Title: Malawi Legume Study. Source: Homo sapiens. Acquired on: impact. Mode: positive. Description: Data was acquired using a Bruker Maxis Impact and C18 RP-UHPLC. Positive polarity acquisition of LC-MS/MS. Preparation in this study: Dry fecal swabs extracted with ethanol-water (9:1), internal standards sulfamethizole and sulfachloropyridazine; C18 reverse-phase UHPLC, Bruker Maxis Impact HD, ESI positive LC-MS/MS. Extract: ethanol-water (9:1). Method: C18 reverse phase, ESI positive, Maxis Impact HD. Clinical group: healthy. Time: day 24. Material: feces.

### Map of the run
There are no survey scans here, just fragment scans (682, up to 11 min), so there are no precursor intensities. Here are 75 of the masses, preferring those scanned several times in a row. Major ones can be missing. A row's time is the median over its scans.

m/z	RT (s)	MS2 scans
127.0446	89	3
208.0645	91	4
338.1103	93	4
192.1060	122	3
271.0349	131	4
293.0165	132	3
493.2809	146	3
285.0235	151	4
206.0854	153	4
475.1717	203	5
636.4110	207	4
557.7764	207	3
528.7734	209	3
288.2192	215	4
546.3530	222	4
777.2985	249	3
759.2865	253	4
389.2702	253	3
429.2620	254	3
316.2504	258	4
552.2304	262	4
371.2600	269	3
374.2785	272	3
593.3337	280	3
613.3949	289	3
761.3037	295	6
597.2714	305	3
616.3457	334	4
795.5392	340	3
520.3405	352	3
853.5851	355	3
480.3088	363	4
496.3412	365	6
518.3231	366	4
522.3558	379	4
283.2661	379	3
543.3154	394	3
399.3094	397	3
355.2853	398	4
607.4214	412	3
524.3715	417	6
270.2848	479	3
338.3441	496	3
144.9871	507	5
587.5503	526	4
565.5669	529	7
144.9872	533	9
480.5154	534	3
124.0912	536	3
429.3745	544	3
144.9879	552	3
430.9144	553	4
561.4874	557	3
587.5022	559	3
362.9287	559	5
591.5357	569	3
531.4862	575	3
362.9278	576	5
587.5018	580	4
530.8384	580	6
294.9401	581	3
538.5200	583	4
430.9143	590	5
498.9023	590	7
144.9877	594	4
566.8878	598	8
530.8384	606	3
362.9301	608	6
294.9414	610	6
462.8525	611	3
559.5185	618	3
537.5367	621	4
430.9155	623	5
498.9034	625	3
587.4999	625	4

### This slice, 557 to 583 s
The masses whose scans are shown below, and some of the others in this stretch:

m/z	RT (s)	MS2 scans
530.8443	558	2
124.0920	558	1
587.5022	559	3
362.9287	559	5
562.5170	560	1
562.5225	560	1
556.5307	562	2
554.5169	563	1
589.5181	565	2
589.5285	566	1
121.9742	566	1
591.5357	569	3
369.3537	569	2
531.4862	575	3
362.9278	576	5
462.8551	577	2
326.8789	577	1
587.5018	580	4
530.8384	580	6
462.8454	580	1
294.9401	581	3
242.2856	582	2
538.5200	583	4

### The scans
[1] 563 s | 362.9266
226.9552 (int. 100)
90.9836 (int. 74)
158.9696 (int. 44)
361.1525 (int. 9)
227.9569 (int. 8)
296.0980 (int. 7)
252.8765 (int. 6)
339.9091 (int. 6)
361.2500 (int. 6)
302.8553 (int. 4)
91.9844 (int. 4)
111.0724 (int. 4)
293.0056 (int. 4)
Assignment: Reads as salt cluster ion. (p = 0.80)

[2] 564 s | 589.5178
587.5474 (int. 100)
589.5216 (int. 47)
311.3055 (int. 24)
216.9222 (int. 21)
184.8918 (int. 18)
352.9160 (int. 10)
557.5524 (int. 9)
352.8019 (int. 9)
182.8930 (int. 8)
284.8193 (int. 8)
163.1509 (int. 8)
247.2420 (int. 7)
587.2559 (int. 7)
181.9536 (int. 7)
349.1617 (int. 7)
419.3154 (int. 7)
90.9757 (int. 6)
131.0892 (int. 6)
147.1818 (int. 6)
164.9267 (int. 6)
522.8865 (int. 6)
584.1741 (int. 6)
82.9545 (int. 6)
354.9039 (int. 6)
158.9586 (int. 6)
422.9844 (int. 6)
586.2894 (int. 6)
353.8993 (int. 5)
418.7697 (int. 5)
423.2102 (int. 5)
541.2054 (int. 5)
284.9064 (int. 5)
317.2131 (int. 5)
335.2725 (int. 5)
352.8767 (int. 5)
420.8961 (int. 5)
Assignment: Composition C36H70NaO4+; not identified further. Another ion of the same compound would help confirm this. Much of the strong signal is not assigned to this ion.

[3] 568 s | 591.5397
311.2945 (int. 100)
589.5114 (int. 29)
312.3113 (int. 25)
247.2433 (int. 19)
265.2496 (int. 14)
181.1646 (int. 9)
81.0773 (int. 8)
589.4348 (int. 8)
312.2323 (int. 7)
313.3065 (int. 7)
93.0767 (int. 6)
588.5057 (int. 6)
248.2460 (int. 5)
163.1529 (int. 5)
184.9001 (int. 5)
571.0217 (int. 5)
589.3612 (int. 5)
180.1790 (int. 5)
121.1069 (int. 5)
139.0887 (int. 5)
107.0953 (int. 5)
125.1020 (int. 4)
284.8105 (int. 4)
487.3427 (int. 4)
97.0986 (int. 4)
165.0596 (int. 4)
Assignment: Composition C38H71O4+; not identified further. A better scan would help confirm this. (p = 0.93).
Assigned peaks:
- 247.2433 = C18H31+
- 311.2945 = C20H39O2+

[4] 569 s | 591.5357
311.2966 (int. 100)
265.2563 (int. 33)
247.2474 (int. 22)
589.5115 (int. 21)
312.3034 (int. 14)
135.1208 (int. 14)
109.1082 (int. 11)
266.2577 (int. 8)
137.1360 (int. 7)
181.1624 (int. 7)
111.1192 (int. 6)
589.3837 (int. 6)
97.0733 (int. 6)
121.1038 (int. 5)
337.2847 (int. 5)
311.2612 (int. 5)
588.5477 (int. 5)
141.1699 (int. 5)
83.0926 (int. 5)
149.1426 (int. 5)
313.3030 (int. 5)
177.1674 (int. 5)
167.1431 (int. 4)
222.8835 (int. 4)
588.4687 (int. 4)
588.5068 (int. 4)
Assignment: Best ion formula, uncertain: C38H71O4+. (p = 0.89).
Assigned peaks:
- 167.1431 = C11H19O+
- 311.2966 = C20H39O2+

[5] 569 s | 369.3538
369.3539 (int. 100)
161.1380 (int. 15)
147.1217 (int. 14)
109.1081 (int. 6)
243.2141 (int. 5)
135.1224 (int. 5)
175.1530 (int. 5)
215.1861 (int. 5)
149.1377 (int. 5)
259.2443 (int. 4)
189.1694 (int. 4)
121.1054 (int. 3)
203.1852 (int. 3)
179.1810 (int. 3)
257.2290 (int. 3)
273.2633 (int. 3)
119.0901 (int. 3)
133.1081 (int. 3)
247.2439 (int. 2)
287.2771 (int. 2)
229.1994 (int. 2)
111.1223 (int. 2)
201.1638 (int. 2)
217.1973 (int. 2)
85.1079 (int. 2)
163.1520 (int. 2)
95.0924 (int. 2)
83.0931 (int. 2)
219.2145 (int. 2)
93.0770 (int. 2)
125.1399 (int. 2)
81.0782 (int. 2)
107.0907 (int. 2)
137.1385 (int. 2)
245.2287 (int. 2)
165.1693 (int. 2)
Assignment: Best ion formula, uncertain: C27H45+.

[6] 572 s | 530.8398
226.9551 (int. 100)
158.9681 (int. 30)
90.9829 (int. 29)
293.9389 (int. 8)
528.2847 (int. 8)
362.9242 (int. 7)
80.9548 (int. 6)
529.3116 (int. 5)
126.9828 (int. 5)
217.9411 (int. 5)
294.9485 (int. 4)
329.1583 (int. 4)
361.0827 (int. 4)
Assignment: Reads as inorganic or metal-containing ion. A better scan would help confirm this. (p = 0.74)

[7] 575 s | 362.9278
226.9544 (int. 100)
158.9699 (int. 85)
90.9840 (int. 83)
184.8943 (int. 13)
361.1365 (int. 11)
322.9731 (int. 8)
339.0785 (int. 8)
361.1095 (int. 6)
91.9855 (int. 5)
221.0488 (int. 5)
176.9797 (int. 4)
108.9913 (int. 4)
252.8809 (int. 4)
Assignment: Reads as salt cluster ion. (p = 0.80)

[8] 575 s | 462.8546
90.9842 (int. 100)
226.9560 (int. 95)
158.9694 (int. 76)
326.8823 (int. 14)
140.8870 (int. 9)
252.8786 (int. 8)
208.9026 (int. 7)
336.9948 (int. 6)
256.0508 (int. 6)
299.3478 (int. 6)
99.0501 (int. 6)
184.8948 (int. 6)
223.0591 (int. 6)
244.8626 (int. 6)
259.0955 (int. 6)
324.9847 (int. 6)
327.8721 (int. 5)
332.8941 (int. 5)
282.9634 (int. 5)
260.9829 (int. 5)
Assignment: Reads as inorganic or metal-containing ion. A better scan would help confirm this. (p = 0.61)

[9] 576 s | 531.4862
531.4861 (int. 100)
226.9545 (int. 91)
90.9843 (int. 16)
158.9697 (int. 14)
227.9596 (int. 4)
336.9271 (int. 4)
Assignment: Composition C32H64N2NaO2+; not identified further. Another ion of the same compound would help confirm this. Much of the strong signal is not assigned to this ion.

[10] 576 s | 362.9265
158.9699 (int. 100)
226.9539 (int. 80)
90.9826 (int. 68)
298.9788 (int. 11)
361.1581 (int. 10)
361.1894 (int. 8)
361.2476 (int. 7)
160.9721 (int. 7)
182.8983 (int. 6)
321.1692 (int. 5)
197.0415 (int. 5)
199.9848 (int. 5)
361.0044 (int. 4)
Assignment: Reads as salt cluster ion. (p = 0.80)

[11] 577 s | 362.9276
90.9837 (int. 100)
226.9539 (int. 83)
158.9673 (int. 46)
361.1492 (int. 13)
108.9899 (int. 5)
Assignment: Reads as salt cluster ion. (p = 0.80)

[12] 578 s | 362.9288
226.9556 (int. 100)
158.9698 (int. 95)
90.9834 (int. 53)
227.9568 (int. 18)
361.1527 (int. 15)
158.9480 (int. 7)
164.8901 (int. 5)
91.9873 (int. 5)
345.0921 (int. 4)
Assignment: Reads as salt cluster ion. (p = 0.80)

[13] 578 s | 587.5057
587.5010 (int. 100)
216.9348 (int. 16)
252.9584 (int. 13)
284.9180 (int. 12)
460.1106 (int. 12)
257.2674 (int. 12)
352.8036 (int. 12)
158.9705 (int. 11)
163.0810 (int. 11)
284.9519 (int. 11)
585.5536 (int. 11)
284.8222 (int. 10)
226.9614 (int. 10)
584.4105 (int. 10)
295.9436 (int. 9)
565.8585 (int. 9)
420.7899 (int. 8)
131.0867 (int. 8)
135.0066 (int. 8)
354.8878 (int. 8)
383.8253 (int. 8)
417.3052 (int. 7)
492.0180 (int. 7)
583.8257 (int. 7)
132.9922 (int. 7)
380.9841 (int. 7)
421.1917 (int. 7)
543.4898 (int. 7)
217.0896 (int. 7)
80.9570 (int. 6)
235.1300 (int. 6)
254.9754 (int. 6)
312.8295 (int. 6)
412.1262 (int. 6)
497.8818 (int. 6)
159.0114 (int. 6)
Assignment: Best ion formula, uncertain: C38H67O4+. A better scan would help confirm this.

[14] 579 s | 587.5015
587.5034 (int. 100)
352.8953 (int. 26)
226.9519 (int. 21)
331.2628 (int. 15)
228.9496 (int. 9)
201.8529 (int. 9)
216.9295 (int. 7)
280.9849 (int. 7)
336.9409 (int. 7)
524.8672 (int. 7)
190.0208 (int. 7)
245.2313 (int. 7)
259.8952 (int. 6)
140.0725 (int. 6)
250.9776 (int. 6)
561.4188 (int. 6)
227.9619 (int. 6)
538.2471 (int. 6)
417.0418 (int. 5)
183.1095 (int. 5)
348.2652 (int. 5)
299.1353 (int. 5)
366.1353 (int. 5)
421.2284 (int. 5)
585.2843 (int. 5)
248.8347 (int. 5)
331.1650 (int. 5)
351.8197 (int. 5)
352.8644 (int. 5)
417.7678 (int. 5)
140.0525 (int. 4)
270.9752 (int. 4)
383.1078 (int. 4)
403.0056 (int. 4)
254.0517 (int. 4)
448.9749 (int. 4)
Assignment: Best ion formula, uncertain: C38H67O4+. A better scan would help confirm this.

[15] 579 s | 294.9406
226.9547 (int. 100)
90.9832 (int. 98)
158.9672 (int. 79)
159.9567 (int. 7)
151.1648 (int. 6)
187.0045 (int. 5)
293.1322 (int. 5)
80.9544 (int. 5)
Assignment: Reads as salt cluster ion. (p = 0.80)

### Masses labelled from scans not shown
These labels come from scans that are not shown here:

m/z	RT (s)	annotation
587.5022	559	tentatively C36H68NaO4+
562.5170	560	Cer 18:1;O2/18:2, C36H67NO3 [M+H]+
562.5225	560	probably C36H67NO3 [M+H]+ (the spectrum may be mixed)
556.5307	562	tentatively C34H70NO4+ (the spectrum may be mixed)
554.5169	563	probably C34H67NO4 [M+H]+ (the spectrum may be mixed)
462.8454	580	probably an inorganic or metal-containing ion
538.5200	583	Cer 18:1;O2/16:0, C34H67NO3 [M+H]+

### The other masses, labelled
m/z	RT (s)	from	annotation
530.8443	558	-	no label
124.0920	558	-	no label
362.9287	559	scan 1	probably a salt cluster ion
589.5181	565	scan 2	probably C36H70NaO4+ (the spectrum may be mixed)
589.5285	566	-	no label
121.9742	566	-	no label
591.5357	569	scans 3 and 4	probably C38H71O4+
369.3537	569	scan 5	tentatively C27H45+
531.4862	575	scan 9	probably C32H64N2NaO2+ (the spectrum may be mixed)
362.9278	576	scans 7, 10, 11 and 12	probably a salt cluster ion
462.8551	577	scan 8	probably an inorganic or metal-containing ion
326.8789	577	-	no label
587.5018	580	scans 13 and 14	tentatively C38H67O4+
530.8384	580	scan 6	probably an inorganic or metal-containing ion
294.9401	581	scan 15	probably a salt cluster ion
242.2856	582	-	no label